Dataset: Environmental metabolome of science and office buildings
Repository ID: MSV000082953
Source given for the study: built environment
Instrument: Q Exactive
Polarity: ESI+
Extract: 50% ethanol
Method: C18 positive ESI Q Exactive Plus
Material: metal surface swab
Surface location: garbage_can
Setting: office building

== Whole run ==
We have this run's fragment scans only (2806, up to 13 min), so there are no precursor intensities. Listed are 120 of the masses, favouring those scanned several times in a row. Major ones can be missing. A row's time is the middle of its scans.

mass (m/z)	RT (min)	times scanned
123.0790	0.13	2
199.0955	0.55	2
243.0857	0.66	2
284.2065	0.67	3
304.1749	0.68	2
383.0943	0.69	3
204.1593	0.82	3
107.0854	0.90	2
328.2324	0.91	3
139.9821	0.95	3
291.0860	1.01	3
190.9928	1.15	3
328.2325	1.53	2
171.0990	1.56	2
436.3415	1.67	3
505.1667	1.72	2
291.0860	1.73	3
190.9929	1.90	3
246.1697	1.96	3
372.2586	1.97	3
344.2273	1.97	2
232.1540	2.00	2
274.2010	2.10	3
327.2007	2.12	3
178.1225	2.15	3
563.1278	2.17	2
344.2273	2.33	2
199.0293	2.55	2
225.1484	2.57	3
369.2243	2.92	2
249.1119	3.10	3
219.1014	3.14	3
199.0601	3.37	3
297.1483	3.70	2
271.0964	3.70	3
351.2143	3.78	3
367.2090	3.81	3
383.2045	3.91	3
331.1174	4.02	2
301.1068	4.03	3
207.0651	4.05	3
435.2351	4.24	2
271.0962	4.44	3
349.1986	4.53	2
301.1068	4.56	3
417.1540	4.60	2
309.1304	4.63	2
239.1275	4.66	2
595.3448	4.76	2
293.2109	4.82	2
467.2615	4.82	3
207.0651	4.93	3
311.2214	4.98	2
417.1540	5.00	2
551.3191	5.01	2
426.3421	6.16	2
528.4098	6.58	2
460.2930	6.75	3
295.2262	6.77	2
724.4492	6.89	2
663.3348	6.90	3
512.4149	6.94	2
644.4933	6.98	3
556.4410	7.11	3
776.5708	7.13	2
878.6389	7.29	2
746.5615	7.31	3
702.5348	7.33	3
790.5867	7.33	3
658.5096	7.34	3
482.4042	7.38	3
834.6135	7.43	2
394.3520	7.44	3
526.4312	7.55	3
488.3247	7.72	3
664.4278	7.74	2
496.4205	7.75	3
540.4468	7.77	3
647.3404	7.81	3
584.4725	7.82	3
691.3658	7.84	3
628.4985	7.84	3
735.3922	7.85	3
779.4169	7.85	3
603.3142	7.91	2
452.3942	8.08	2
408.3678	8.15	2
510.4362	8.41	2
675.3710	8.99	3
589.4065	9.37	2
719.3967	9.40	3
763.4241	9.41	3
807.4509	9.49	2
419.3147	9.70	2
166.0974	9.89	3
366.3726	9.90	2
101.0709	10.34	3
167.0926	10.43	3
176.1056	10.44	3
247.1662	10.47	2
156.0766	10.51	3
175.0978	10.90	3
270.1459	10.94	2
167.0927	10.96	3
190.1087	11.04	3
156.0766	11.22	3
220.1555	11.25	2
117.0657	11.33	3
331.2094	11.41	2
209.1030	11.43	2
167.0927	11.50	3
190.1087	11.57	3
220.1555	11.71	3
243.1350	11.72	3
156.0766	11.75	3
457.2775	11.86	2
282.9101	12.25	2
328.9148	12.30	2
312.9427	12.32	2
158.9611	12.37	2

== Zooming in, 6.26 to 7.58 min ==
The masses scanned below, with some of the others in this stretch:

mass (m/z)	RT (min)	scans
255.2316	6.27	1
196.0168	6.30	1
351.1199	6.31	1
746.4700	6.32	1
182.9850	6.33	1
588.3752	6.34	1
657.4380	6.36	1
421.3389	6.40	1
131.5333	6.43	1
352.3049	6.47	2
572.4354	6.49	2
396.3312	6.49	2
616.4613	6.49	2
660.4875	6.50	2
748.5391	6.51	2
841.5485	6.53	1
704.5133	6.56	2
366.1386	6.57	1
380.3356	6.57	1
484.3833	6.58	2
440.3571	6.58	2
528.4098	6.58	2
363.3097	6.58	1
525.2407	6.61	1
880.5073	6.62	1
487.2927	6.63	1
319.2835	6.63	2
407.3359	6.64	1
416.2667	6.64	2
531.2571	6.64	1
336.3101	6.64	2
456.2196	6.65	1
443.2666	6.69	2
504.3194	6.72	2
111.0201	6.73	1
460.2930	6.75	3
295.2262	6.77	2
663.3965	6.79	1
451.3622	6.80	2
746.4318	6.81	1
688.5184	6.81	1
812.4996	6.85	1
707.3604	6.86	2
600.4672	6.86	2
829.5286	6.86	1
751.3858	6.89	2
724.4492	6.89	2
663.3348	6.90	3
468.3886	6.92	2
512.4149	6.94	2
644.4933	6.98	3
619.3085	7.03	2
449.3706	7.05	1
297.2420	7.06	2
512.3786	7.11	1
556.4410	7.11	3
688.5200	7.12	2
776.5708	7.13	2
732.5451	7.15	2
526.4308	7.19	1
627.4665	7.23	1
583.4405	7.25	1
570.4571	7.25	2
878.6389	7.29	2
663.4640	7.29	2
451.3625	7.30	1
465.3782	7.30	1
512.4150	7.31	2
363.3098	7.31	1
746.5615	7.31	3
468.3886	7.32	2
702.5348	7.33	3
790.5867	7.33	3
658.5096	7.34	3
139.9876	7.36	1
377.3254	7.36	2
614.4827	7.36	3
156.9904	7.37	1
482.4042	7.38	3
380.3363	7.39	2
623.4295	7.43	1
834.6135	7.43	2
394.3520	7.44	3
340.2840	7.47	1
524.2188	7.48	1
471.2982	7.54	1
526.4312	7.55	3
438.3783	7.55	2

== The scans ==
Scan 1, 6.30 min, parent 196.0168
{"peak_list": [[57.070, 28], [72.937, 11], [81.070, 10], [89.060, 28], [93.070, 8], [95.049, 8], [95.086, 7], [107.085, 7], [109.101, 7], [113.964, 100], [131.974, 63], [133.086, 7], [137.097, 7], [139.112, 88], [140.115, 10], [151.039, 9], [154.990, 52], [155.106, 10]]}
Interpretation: Reads as iron adduct ion (FeC6H10N3O+). A better scan would help confirm this.

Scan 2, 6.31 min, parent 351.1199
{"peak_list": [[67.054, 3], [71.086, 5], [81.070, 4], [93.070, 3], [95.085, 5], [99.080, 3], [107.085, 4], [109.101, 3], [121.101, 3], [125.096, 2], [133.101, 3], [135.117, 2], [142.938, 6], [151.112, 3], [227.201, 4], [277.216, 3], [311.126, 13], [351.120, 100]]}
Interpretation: Tentatively 2-(2-benzoyloxyethoxy)ethyl 4-methylbenzoate, Cc1ccc(C(=O)OCCOCCOC(=O)c2ccccc2)cc1 (C19H20O5, [M+Na]+). This ion alone may not settle the call.
Peaks:
- 351.120 = C19H20NaO5+ precursor
- 151.112 = C10H15O+
- 135.117 = C10H15+
- 133.101 = C10H13+
- 125.096 = C8H13O+
- 121.101 = C9H13+
- 109.101 = C8H13+
- 107.085 = C8H11+
- 99.080 = C6H11O+
- 95.085 = C7H11+
- 93.070 = C7H9+
- 81.070 = C6H9+
- 71.086 = C5H11+
- 67.054 = C5H7+

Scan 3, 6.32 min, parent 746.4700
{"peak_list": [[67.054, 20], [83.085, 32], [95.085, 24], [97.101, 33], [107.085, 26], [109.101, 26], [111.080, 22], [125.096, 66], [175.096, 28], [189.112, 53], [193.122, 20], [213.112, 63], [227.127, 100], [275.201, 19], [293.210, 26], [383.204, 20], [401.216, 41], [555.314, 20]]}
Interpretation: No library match. No formula scored well. Small ions: 125.096 C8H13O+, 111.080 C7H11O+, 109.101 C8H13+, 107.085 C8H11+, 97.101 C7H13+, 95.085 C7H11+, 83.085 C6H11+, 67.054 C5H7+.

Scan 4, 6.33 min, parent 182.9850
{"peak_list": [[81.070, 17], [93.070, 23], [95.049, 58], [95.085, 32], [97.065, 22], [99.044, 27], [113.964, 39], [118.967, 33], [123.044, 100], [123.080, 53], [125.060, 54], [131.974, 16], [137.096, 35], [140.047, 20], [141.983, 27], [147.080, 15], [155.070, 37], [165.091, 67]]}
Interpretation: Likely inorganic or metal-containing ion. A better scan would help confirm this.

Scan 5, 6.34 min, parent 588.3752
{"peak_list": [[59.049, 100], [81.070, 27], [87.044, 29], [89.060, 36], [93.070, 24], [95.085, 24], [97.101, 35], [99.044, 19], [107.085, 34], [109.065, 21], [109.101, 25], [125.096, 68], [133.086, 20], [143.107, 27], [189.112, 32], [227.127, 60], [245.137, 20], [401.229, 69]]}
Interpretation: Ion C30H54NO10+, likely [M+NH4]+ of C30H50O10; structure open.
Peaks:
- 245.137 = C12H21O5+
- 227.127 = C12H19O4+
- 189.112 = C9H17O4+
- 143.107 = C8H15O2+
- 133.086 = C6H13O3+
- 125.096 = C8H13O+
- 109.101 = C8H13+
- 109.065 = C7H9O+
- 107.085 = C8H11+
- 99.044 = C5H7O2+
- 97.101 = C7H13+
- 95.085 = C7H11+
- 93.070 = C7H9+
- 89.060 = C4H9O2+
- 87.044 = C4H7O2+
- 81.070 = C6H9+
- 59.049 = C3H7O+

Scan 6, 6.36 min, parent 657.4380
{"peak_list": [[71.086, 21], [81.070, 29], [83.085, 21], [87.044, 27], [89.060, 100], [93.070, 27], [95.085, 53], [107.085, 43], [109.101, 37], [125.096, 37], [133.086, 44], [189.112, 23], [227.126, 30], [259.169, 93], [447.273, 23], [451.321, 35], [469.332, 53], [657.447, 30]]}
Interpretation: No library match. No formula scored well. Small ions: 133.086 C6H13O3+, 125.096 C8H13O+, 109.101 C8H13+, 107.085 C8H11+, 95.085 C7H11+, 93.070 C7H9+, 89.060 C4H9O2+, 87.044 C4H7O2+, 83.085 C6H11+, 81.070 C6H9+, 71.086 C5H11+. Possible markers: 133.086 (polyethylene glycol unit), 89.060 (polyethylene glycol unit).

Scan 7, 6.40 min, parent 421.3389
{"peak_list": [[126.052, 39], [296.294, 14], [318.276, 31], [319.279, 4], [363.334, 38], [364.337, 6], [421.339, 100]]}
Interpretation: Likely pendecamaine, CCCCCCCCCCCCCCCC(=O)NCCC[N+](C)(C)CC(=O)[O-] or a close isomer (C23H46N2O3, [M+Na]+).
Peaks:
- 421.339 = C23H46N2NaO3+ precursor
- 363.334 = C21H44N2NaO+ loss of C2H2O2
- 318.276 = C19H37NNaO+
- 296.294 = C19H38NO+
- 126.052 = C4H9NNaO2+

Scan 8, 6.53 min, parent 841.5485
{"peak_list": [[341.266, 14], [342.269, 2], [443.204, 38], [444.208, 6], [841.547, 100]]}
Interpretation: Ion C40H82NaO16+, likely [M+Na]+ of C40H82O16; structure open. Likely class: Organooxygen compounds. This ion alone may not settle the call.
Peaks:
- 841.547 = C40H82NaO16+ precursor
- 341.266 = C18H38NaO4+

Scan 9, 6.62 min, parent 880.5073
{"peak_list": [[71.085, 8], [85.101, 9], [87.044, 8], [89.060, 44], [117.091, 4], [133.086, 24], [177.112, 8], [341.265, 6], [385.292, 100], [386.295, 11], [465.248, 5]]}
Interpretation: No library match. No formula scored well. Small ions: 133.086 C6H13O3+, 89.060 C4H9O2+, 87.044 C4H7O2+, 85.101 C6H13+, 71.085 C5H11+. Possible markers: 133.086 (polyethylene glycol unit), 89.060 (polyethylene glycol unit).

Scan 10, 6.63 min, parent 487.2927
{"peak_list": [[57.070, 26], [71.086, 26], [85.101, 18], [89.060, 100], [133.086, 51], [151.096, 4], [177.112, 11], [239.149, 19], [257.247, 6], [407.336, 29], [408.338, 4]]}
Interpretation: [M+H]+ of C22H46O9S; a weak lead is C12-alkyl-5-ethoxy-sulfate, CCCCCCCCCCCCOCCOCCOCCOCCOCCOS(=O)(=O)O or something close to it.
Peaks:
- 407.336 = C22H47O6+ loss of SO3
- 257.247 = C16H33O2+
- 239.149 = C10H23O6+
- 177.112 = C8H17O4+
- 151.096 = C6H15O4+
- 133.086 = C6H13O3+
- 89.060 = C4H9O2+
- 85.101 = C6H13+
- 71.086 = C5H11+
- 57.070 = C4H9+

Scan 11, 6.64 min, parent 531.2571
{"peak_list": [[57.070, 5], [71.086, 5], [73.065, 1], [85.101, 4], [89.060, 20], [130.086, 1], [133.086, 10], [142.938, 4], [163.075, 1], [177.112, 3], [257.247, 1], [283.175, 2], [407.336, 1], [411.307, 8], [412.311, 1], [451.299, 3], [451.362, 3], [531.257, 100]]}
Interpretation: Appears at about the same time as scan 10, and together they fit one molecule, C22H46O9S, as [M+H]+ there and [M+2Na-H]+ here. From this scan alone: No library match. No formula scored well. Neutral losses: SO3 to 451.299. Small ions: 133.086 C6H13O3+, 130.086 C6H12NO2+, 89.060 C4H9O2+, 85.101 C6H13+, 73.065 C4H9O+, 71.086 C5H11+, 57.070 C4H9+. Possible markers: 133.086 (polyethylene glycol unit), 89.060 (polyethylene glycol unit).

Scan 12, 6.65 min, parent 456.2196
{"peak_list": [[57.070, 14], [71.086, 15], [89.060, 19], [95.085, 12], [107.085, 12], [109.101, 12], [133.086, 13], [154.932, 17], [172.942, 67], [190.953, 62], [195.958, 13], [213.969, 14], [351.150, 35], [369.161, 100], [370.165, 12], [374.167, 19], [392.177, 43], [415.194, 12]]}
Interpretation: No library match. No formula scored well. Small ions: 133.086 C6H13O3+, 109.101 C8H13+, 107.085 C8H11+, 95.085 C7H11+, 89.060 C4H9O2+, 71.086 C5H11+, 57.070 C4H9+. Possible markers: 89.060 (polyethylene glycol unit).

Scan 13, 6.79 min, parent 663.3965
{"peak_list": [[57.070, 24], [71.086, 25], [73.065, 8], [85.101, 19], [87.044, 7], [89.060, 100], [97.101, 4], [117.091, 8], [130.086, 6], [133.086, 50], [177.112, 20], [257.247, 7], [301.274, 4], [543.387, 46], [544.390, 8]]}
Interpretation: Ion C30H63O13S+, likely [M+H]+ of C30H62O13S; structure open.
Candidates for C30H62O13S [M+H]+, with the chance of each:
- 45% CCCCCCCCCCCCOCCOCCOCCOCCOCCOCCOCCOCCOCCOS(=O)(=O)O
- 55% something else
Peaks:
- 301.274 = C18H37O3+
- 257.247 = C16H33O2+
- 177.112 = C8H17O4+
- 133.086 = C6H13O3+
- 117.091 = C6H13O2+
- 97.101 = C7H13+
- 89.060 = C4H9O2+
- 87.044 = C4H7O2+
- 85.101 = C6H13+
- 73.065 = C4H9O+
- 71.086 = C5H11+
- 57.070 = C4H9+

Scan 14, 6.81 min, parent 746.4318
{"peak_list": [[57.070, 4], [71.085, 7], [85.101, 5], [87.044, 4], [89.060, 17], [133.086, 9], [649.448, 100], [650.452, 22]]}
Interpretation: Tentative composition C32H69NNaO14S+. This ion alone may not settle the call.
Peaks:
- 649.448 = C32H66NaO11+ loss of H3NO3S
- 133.086 = C6H13O3+
- 89.060 = C4H9O2+
- 87.044 = C4H7O2+
- 85.101 = C6H13+
- 71.085 = C5H11+
- 57.070 = C4H9+

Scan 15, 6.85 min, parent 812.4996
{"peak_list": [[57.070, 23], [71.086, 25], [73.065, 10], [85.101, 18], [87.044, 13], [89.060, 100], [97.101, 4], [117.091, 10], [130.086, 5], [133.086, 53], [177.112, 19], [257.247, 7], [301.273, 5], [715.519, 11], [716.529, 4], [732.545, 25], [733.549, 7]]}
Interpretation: [M+NH4]+ of C36H74O16S; a weak lead is CCCCCCCCCCCCOCCOCCOCCOCCOCCOCCOCCOCCOCCOCCOCCOCCOS(=O)(=O)O or something close to it.
Peaks:
- 715.519 = C36H75O13+ loss of H3NO3S
- 301.273 = C18H37O3+
- 257.247 = C16H33O2+
- 177.112 = C8H17O4+
- 133.086 = C6H13O3+
- 117.091 = C6H13O2+
- 97.101 = C7H13+
- 89.060 = C4H9O2+
- 87.044 = C4H7O2+
- 85.101 = C6H13+
- 73.065 = C4H9O+
- 71.086 = C5H11+
- 57.070 = C4H9+

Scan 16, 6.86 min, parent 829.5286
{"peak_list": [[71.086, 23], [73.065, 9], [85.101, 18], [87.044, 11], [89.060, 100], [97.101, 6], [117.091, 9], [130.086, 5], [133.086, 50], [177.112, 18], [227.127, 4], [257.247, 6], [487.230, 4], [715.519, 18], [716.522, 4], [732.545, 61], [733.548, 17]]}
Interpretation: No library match. No formula scored well. Small ions: 133.086 C6H13O3+, 117.091 C6H13O2+, 97.101 C7H13+, 89.060 C4H9O2+, 87.044 C4H7O2+, 85.101 C6H13+, 73.065 C4H9O+, 71.086 C5H11+. Possible markers: 133.086 (polyethylene glycol unit), 89.060 (polyethylene glycol unit).

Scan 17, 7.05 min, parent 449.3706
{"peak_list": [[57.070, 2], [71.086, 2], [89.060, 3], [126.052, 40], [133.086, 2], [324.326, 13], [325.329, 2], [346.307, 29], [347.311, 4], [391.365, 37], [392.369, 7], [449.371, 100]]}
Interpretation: [M+Na]+ of C25H50N2O3; a weak lead is carboxymethyl-dimethyl-[3-(octadecanoylamino)propyl]azanium, CCCCCCCCCCCCCCCCCC(=O)NCCC[N+](C)(C)CC(=O)[O-] or something close to it.
Peaks:
- 449.371 = C25H50N2NaO3+ precursor
- 391.365 = C23H48N2NaO+ loss of C2H2O2
- 346.307 = C21H41NNaO+
- 324.326 = C21H42NO+
- 126.052 = C4H9NNaO2+
- 71.086 = C5H11+
- 57.070 = C4H9+

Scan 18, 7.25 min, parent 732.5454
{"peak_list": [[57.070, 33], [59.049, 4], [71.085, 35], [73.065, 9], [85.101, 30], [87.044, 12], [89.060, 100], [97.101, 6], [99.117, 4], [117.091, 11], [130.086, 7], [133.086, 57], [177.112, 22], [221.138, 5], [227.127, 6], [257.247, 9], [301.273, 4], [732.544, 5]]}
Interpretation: Ion C36H78NO13+, likely [M+NH4]+ of C36H74O13; structure open.
Candidates for C36H74O13 [M+NH4]+, with the chance of each:
- 46% CCCCCCCCCCCCOCCOCCOCCOCCOCCOCCOCCOCCOCCOCCOCCOCCO
- 54% something else
Peaks:
- 732.544 = C36H78NO13+ precursor
- 301.273 = C18H37O3+
- 257.247 = C16H33O2+
- 227.127 = C12H19O4+
- 221.138 = C10H21O5+
- 177.112 = C8H17O4+
- 133.086 = C6H13O3+
- 117.091 = C6H13O2+
- 99.117 = C7H15+
- 97.101 = C7H13+
- 89.060 = C4H9O2+
- 87.044 = C4H7O2+
- 85.101 = C6H13+
- 73.065 = C4H9O+
- 71.085 = C5H11+
- 59.049 = C3H7O+
- 57.070 = C4H9+

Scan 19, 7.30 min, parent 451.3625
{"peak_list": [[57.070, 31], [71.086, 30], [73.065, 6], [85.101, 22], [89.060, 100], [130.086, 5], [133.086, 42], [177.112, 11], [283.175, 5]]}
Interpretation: [M+H]+ of C24H50O7; a weak lead is Hexaethylene glycol monododecyl ether, CCCCCCCCCCCCOCCOCCOCCOCCOCCOCCO or something close to it.
Peaks:
- 283.175 = C12H27O7+
- 85.101 = C6H13+
- 73.065 = C4H9O+
- 71.086 = C5H11+
- 57.070 = C4H9+

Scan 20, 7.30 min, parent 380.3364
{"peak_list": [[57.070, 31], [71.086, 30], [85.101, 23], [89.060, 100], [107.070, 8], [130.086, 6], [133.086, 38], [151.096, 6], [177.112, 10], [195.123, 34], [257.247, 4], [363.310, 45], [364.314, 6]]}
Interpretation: Likely 3,6,9,12-Tetraoxatetracosan-1-ol, CCCCCCCCCCCCOCCOCCOCCOCCO or a close isomer (C20H42O5, [M+NH4]+).
Peaks:
- 363.310 = C20H43O5+ loss of NH3
- 195.123 = C8H19O5+
- 151.096 = C6H15O4+
- 107.070 = C4H11O3+
- 85.101 = C6H13+
- 71.086 = C5H11+
- 57.070 = C4H9+

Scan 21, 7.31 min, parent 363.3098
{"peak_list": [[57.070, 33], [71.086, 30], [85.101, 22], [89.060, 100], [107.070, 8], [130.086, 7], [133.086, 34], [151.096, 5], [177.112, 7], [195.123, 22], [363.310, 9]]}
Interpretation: Comes out with scan 20, and together they fit one molecule, C20H42O5, as [M+NH4]+ there and [M+H]+ here. Level 2: 3,6,9,12-Tetraoxatetracosan-1-ol | C20H42O5 | [M+H]+ | C(COCCOCCCCCCCCCCCC)OCCOCCO Branching and double-bond position are not determined by this spectrum.
Peaks:
- 363.310 = C20H43O5+ precursor
- 195.123 = C8H19O5+
- 151.096 = C6H15O4+
- 107.070 = C4H11O3+
- 85.101 = C6H13+
- 71.086 = C5H11+
- 57.070 = C4H9+

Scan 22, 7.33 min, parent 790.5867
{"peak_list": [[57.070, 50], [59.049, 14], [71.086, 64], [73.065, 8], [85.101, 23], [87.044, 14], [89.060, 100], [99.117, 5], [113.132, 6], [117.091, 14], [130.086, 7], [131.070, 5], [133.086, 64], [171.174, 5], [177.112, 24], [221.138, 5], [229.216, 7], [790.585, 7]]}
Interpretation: Ion C39H84NO14+, likely [M+NH4]+ of C39H80O14; structure open.
Candidates for C39H80O14 [M+NH4]+, with the chance of each:
- 26% CCCCCCCCCCCCCOCCOCCOCCOCCOCCOCCOCCOCCOCCOCCOCCOCCOCCO
- 5% CC(C)CCCCCCCCCCOCCOCCOCCOCCOCCOCCOCCOCCOCCOCCOCCOCCOCCO
- 69% something else
Peaks:
- 790.585 = C39H84NO14+ precursor
- 229.216 = C14H29O2+
- 221.138 = C10H21O5+
- 177.112 = C8H17O4+
- 171.174 = C11H23O+
- 133.086 = C6H13O3+
- 131.070 = C6H11O3+
- 117.091 = C6H13O2+
- 113.132 = C8H17+
- 99.117 = C7H15+
- 89.060 = C4H9O2+
- 87.044 = C4H7O2+
- 85.101 = C6H13+
- 73.065 = C4H9O+
- 71.086 = C5H11+
- 59.049 = C3H7O+
- 57.070 = C4H9+

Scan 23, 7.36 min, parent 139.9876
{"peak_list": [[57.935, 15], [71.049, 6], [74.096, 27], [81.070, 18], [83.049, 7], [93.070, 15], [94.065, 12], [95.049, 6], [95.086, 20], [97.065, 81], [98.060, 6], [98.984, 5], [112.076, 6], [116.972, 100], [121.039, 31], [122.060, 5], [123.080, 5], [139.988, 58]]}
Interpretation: Likely inorganic or metal-containing ion. A better scan would help confirm this.

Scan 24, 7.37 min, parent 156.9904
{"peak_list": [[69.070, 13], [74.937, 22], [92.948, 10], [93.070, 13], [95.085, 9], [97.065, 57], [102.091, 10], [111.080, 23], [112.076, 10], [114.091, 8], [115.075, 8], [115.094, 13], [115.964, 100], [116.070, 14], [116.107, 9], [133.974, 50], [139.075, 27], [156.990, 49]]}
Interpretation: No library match. No formula scored well.

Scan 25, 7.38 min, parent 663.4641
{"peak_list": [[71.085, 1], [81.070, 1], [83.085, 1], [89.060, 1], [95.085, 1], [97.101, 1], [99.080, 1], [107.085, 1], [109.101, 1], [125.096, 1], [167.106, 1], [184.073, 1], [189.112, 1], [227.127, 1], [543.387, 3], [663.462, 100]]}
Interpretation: Ion C33H68NaO11+, likely [M+Na]+ of C33H68O11; structure open. This ion alone may not settle the call.
Peaks:
- 663.462 = C33H68NaO11+ precursor
- 543.387 = C28H56NaO8+
- 227.127 = C12H19O4+
- 189.112 = C9H17O4+
- 167.106 = C10H15O2+
- 125.096 = C8H13O+
- 109.101 = C8H13+
- 107.085 = C8H11+
- 99.080 = C6H11O+
- 97.101 = C7H13+
- 95.085 = C7H11+
- 89.060 = C4H9O2+
- 83.085 = C6H11+
- 81.070 = C6H9+
- 71.085 = C5H11+

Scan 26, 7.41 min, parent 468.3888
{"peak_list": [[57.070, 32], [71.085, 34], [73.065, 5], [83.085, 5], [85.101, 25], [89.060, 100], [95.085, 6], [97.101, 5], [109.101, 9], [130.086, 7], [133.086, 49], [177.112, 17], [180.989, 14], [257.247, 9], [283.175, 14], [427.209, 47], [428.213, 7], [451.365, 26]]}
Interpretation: Comes out with scan 19, and the two masses fit one molecule, C24H50O7, as [M+H]+ there and [M+NH4]+ here. [M+NH4]+ of C24H50O7; a weak lead is Hexaethylene glycol monododecyl ether, CCCCCCCCCCCCOCCOCCOCCOCCOCCOCCO or something close to it. Likely class: Organooxygen compounds.
Peaks:
- 283.175 = C12H27O7+
- 257.247 = C16H33O2+
- 109.101 = C8H13+
- 97.101 = C7H13+
- 95.085 = C7H11+
- 85.101 = C6H13+
- 83.085 = C6H11+
- 73.065 = C4H9O+
- 71.085 = C5H11+
- 57.070 = C4H9+

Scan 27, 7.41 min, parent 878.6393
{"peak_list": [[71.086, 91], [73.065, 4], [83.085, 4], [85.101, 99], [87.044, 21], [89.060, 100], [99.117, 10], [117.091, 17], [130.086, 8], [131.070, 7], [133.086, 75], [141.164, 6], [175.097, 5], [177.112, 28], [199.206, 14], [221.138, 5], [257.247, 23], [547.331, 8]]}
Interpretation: [M+NH4]+ of C43H88O16; a weak lead is CCCCCCCCCCCCCOCCOCCOCCOCCOCCOCCOCCOCCOCCOCCOCCOCCOCCOCCOCCO or something close to it. Likely class: Organooxygen compounds.
Candidates for C43H88O16 [M+NH4]+, with the chance of each:
- 14% CCCCCCCCCCCCCOCCOCCOCCOCCOCCOCCOCCOCCOCCOCCOCCOCCOCCOCCOCCO
- 86% something else
Peaks:
- 547.331 = C24H51O13+
- 257.247 = C16H33O2+
- 221.138 = C10H21O5+
- 199.206 = C13H27O+
- 177.112 = C8H17O4+
- 175.097 = C8H15O4+
- 141.164 = C10H21+
- 133.086 = C6H13O3+
- 131.070 = C6H11O3+
- 117.091 = C6H13O2+
- 99.117 = C7H15+
- 89.060 = C4H9O2+
- 87.044 = C4H7O2+
- 85.101 = C6H13+
- 83.085 = C6H11+
- 73.065 = C4H9O+
- 71.086 = C5H11+

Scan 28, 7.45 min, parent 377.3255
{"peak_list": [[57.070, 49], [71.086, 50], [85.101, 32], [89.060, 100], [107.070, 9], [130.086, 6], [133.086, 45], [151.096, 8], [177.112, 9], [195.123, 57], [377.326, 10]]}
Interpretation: [M+H]+ of C21H44O5; a weak lead is 2-[2-[2-(2-tridecoxyethoxy)ethoxy]ethoxy]ethanol, CCCCCCCCCCCCCOCCOCCOCCOCCO or something close to it.
Peaks:
- 377.326 = C21H45O5+ precursor
- 195.123 = C8H19O5+
- 151.096 = C6H15O4+
- 107.070 = C4H11O3+
- 85.101 = C6H13+
- 71.086 = C5H11+
- 57.070 = C4H9+

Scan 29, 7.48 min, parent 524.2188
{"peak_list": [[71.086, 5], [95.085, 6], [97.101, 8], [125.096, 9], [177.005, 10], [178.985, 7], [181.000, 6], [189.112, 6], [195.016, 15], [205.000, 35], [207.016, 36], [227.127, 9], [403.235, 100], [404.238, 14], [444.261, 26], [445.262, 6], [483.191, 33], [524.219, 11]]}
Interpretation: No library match. No formula scored well. Neutral losses: SO3 to 444.261. Small ions: 125.096 C8H13O+, 97.101 C7H13+, 95.085 C7H11+, 71.086 C5H11+.

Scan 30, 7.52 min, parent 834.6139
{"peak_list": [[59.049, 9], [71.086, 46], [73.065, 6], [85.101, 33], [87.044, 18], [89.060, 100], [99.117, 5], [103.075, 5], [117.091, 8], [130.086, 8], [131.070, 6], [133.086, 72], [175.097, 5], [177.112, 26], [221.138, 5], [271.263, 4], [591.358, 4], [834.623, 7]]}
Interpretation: [M+NH4]+ of C41H84O15; a weak lead is CCCCCCCCCCCCCOCCOCCOCCOCCOCCOCCOCCOCCOCCOCCOCCOCCOCCOCCO or something close to it.
Candidates for C41H84O15 [M+NH4]+, with the chance of each:
- 15% CCCCCCCCCCCCCOCCOCCOCCOCCOCCOCCOCCOCCOCCOCCOCCOCCOCCOCCO
- 10% CCCCCCCCCCOCC(C)OCC(C)OCC(C)OCCOCCOCCOCCOCCOCCOCCOCCOCCOCCOCCO (in silico)
- 75% something else
Peaks:
- 834.623 = C41H88NO15+ precursor
- 591.358 = C26H55O14+
- 271.263 = C17H35O2+
- 221.138 = C10H21O5+
- 177.112 = C8H17O4+
- 175.097 = C8H15O4+
- 133.086 = C6H13O3+
- 131.070 = C6H11O3+
- 117.091 = C6H13O2+
- 103.075 = C5H11O2+
- 99.117 = C7H15+
- 89.060 = C4H9O2+
- 87.044 = C4H7O2+
- 85.101 = C6H13+
- 73.065 = C4H9O+
- 71.086 = C5H11+
- 59.049 = C3H7O+

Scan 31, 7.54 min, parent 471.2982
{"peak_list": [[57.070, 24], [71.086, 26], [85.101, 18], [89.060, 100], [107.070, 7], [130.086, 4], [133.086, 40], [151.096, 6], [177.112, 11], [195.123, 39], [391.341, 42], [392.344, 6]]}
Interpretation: Ion C22H47O8S+, likely [M+H]+ of C22H46O8S; structure open.
Candidates for C22H46O8S [M+H]+, with the chance of each:
- 49% CCCCCCCCCCCCCCOCCOCCOCCOCCOS(=O)(=O)O
- 51% something else
Peaks:
- 391.341 = C22H47O5+ loss of SO3
- 195.123 = C8H19O5+
- 177.112 = C8H17O4+
- 151.096 = C6H15O4+
- 133.086 = C6H13O3+
- 107.070 = C4H11O3+
- 89.060 = C4H9O2+
- 85.101 = C6H13+
- 71.086 = C5H11+
- 57.070 = C4H9+

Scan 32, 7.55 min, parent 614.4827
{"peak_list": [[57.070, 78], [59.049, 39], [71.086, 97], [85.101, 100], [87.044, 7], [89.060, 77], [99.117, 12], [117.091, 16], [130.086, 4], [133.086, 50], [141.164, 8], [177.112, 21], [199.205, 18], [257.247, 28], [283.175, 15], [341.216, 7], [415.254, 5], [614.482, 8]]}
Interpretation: [M+NH4]+ of C31H64O10; a weak lead is CCCCCCCCCCOCC(C)OCC(C)OCC(C)OCCOCCOCCOCCOCCOCCO or something close to it.
Peaks:
- 614.482 = C31H68NO10+ precursor
- 415.254 = C18H39O10+
- 341.216 = C15H33O8+
- 283.175 = C12H27O7+
- 257.247 = C16H33O2+
- 199.205 = C13H27O+
- 177.112 = C8H17O4+
- 141.164 = C10H21+
- 133.086 = C6H13O3+
- 117.091 = C6H13O2+
- 99.117 = C7H15+
- 89.060 = C4H9O2+
- 87.044 = C4H7O2+
- 85.101 = C6H13+
- 71.086 = C5H11+
- 59.049 = C3H7O+
- 57.070 = C4H9+

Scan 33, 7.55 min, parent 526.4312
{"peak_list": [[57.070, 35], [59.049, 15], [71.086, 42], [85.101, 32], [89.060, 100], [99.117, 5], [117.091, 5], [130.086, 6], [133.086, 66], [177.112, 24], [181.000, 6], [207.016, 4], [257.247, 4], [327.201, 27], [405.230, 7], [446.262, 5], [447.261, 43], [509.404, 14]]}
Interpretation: [M+NH4]+ of C27H56O8; a weak lead is CCCCCCCCCCCCCOCCOCCOCCOCCOCCOCCOCCO or something close to it.
Peaks:
- 509.404 = C27H57O8+ loss of NH3
- 327.201 = C14H31O8+
- 257.247 = C16H33O2+
- 117.091 = C6H13O2+
- 99.117 = C7H15+
- 85.101 = C6H13+
- 71.086 = C5H11+
- 59.049 = C3H7O+
- 57.070 = C4H9+

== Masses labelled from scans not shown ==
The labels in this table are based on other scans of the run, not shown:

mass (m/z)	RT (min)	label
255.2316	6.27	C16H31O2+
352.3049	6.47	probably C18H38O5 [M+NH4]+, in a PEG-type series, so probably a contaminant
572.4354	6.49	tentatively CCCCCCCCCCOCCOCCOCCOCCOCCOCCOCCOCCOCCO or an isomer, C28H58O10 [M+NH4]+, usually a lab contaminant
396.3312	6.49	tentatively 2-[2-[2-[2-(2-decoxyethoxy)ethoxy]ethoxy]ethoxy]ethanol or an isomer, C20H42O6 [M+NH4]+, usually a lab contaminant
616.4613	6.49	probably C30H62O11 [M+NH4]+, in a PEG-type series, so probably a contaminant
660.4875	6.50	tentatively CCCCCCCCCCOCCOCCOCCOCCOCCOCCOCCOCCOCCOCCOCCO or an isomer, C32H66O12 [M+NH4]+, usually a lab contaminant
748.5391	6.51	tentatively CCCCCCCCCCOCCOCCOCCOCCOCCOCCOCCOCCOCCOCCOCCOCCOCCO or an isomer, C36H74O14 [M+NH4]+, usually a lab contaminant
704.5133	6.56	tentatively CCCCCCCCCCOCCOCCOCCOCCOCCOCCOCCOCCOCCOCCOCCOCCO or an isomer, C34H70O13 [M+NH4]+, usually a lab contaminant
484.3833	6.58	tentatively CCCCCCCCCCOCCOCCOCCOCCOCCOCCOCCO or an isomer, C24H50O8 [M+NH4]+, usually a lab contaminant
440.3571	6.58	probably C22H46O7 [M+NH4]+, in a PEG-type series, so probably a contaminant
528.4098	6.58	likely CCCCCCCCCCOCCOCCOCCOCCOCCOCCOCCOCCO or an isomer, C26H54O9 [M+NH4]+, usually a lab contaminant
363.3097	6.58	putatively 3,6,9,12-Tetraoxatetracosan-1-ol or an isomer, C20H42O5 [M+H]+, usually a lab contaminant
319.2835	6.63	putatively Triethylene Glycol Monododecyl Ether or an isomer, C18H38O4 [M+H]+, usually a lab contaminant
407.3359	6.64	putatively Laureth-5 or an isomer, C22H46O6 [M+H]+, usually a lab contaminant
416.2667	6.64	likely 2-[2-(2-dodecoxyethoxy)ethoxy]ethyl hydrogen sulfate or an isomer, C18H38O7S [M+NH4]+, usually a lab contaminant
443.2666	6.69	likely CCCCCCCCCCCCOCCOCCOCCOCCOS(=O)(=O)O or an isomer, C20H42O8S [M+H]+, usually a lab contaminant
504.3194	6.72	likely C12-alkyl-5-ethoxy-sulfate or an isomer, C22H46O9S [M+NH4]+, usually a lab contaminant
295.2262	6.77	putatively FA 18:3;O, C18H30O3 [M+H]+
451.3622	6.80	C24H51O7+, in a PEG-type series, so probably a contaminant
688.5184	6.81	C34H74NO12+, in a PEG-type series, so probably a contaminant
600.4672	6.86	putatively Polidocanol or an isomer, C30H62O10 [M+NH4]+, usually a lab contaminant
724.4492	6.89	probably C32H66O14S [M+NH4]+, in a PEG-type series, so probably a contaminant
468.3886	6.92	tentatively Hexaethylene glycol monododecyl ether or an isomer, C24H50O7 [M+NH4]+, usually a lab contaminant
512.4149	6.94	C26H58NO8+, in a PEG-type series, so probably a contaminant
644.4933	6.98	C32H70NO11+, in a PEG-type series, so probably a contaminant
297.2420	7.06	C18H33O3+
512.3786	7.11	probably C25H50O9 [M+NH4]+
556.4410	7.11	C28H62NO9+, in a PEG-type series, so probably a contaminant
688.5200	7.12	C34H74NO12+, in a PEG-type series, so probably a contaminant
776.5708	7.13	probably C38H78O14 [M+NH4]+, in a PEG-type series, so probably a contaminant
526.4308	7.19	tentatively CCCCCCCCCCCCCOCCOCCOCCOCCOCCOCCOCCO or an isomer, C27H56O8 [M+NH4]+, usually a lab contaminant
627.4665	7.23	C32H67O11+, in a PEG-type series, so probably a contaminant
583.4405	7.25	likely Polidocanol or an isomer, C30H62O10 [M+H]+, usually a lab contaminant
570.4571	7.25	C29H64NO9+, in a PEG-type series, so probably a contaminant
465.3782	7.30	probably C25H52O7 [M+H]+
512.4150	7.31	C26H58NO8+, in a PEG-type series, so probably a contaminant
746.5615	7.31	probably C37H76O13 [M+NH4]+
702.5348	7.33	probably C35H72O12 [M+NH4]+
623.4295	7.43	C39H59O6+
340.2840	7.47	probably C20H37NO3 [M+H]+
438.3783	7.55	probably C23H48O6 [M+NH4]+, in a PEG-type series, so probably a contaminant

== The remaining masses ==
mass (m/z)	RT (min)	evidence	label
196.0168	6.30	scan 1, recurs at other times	probably an iron adduct ion (perhaps background, or a peak's tail)
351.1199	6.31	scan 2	tentatively 2-(2-benzoyloxyethoxy)ethyl 4-methylbenzoate, C19H20O5 [M+Na]+, usually a lab contaminant
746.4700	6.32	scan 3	no label
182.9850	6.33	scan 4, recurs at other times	probably an inorganic or metal-containing ion (perhaps background, or a peak's tail)
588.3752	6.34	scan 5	probably C30H50O10 [M+NH4]+
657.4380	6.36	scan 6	no label
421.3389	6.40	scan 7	likely pendecamaine or an isomer, C23H46N2O3 [M+Na]+, usually a lab contaminant
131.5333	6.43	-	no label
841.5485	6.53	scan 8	probably C40H82O16 [M+Na]+
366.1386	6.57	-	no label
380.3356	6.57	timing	probably [M+NH4]+ of the molecule that gives 363.3097 (putatively 3,6,9,12-Tetraoxatetracosan-1-ol or an isomer), usually a lab contaminant
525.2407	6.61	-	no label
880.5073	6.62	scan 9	no label
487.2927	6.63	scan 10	tentatively C12-alkyl-5-ethoxy-sulfate or an isomer, C22H46O9S [M+H]+, usually a lab contaminant
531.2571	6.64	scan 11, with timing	probably [M+2Na-H]+ of the molecule that gives 504.3194 (likely C12-alkyl-5-ethoxy-sulfate or an isomer), usually a lab contaminant
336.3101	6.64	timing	probably [M+NH4]+ of the molecule that gives 319.2835 (putatively Triethylene Glycol Monododecyl Ether or an isomer), usually a lab contaminant
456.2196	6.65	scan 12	no label
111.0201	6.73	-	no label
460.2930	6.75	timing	probably [M+NH4]+ of the molecule that gives 443.2666 (likely CCCCCCCCCCCCOCCOCCOCCOCCOS(=O)(=O)O or an isomer), usually a lab contaminant
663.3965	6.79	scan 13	probably C30H62O13S [M+H]+
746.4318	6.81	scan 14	tentatively C32H69NNaO14S+
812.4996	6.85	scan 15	tentatively CCCCCCCCCCCCOCCOCCOCCOCCOCCOCCOCCOCCOCCOCCOCCOCCOS(=O)(=O)O or an isomer, C36H74O16S [M+NH4]+, usually a lab contaminant
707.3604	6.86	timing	probably [M+2Na-H]+ of the molecule that gives 663.3965 (C30H62O13S)
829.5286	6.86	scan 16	no label
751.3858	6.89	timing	probably [M+2Na-H]+ of the molecule that gives 724.4492 (C32H66O14S), in a PEG-type series, so probably a contaminant
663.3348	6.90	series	probably a PEG-type polymer or detergent, one of a series with steps of C2H4O
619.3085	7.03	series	probably a PEG-type polymer or detergent, one of a series with steps of C2H4O
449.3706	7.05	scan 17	tentatively carboxymethyl-dimethyl-[3-(octadecanoylamino)propyl]azanium or an isomer, C25H50N2O3 [M+Na]+, usually a lab contaminant
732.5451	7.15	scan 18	probably C36H74O13 [M+NH4]+, in a PEG-type series, so probably a contaminant
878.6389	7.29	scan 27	tentatively CCCCCCCCCCCCCOCCOCCOCCOCCOCCOCCOCCOCCOCCOCCOCCOCCOCCOCCOCCO or an isomer, C43H88O16 [M+NH4]+, usually a lab contaminant
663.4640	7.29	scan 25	probably C33H68O11 [M+Na]+
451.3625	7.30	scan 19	tentatively Hexaethylene glycol monododecyl ether or an isomer, C24H50O7 [M+H]+, usually a lab contaminant
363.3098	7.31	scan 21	putatively 3,6,9,12-Tetraoxatetracosan-1-ol or an isomer, C20H42O5 [M+H]+, usually a lab contaminant
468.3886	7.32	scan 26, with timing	probably [M+NH4]+ of the molecule that gives 451.3625 (tentatively Hexaethylene glycol monododecyl ether or an isomer), usually a lab contaminant
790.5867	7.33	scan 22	probably C39H80O14 [M+NH4]+
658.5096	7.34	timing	probably [M+NH4]+ of the molecule that gives 663.4640 (C33H68O11)
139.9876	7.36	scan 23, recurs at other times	probably an inorganic or metal-containing ion (perhaps background, or a peak's tail)
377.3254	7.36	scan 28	tentatively 2-[2-[2-(2-tridecoxyethoxy)ethoxy]ethoxy]ethanol or an isomer, C21H44O5 [M+H]+, usually a lab contaminant
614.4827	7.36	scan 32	tentatively CCCCCCCCCCOCC(C)OCC(C)OCC(C)OCCOCCOCCOCCOCCOCCO or an isomer, C31H64O10 [M+NH4]+, usually a lab contaminant
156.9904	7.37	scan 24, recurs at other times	no label (perhaps background, or a peak's tail)
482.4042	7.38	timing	probably [M+NH4]+ of the molecule that gives 465.3782 (C25H52O7)
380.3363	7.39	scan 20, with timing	probably [M+NH4]+ of the molecule that gives 363.3098 (putatively 3,6,9,12-Tetraoxatetracosan-1-ol or an isomer), usually a lab contaminant
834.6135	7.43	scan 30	tentatively CCCCCCCCCCCCCOCCOCCOCCOCCOCCOCCOCCOCCOCCOCCOCCOCCOCCOCCO or an isomer, C41H84O15 [M+NH4]+, usually a lab contaminant
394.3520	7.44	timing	probably [M+NH4]+ of the molecule that gives 377.3254 (C21H44O5), usually a lab contaminant
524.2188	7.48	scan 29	no label
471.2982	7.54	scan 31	probably C22H46O8S [M+H]+, in a PEG-type series, so probably a contaminant
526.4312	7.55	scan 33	tentatively CCCCCCCCCCCCCOCCOCCOCCOCCOCCOCCOCCO or an isomer, C27H56O8 [M+NH4]+, usually a lab contaminant

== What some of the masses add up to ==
- At 6.58 min, 2 masses probably come from one molecule, putatively 3,6,9,12-Tetraoxatetracosan-1-ol or an isomer (C20H42O5), usually a lab contaminant: 363.3097 [M+H]+ and 380.3356 [M+NH4]+.
- At 6.63 min, 2 masses probably come from one molecule, putatively Triethylene Glycol Monododecyl Ether or an isomer (C18H38O4), usually a lab contaminant: 319.2835 [M+H]+ and 336.3101 [M+NH4]+.
- At 6.69 min, 2 masses probably come from one molecule, likely CCCCCCCCCCCCOCCOCCOCCOCCOS(=O)(=O)O or an isomer (C20H42O8S), usually a lab contaminant: 443.2666 [M+H]+ and 460.2930 [M+NH4]+.
- At 6.72 min, 2 masses probably come from one molecule, likely C12-alkyl-5-ethoxy-sulfate or an isomer (C22H46O9S), usually a lab contaminant: 504.3194 [M+NH4]+ and 531.2571 [M+2Na-H]+.
- At 6.79 min, 2 masses probably come from one molecule, C30H62O13S: 663.3965 [M+H]+ and 707.3604 [M+2Na-H]+.
- At 6.89 min, 2 masses probably come from one molecule, C32H66O14S, in a PEG-type series, so probably a contaminant: 724.4492 [M+NH4]+ and 751.3858 [M+2Na-H]+.
- At 7.29 min, 2 masses probably come from one molecule, C33H68O11: 663.4640 [M+Na]+ and 658.5096 [M+NH4]+.
- At 7.30 min, 2 masses probably come from one molecule, tentatively Hexaethylene glycol monododecyl ether or an isomer (C24H50O7), usually a lab contaminant: 451.3625 [M+H]+ and 468.3886 [M+NH4]+.
- At 7.30 min, 2 masses probably come from one molecule, C25H52O7: 465.3782 [M+H]+ and 482.4042 [M+NH4]+.
- At 7.31 min, 2 masses probably come from one molecule, putatively 3,6,9,12-Tetraoxatetracosan-1-ol or an isomer (C20H42O5), usually a lab contaminant: 363.3098 [M+H]+ and 380.3363 [M+NH4]+.
- At 7.36 min, 2 masses probably come from one molecule, tentatively 2-[2-[2-(2-tridecoxyethoxy)ethoxy]ethoxy]ethanol or an isomer (C21H44O5), usually a lab contaminant: 377.3254 [M+H]+ and 394.3520 [M+NH4]+.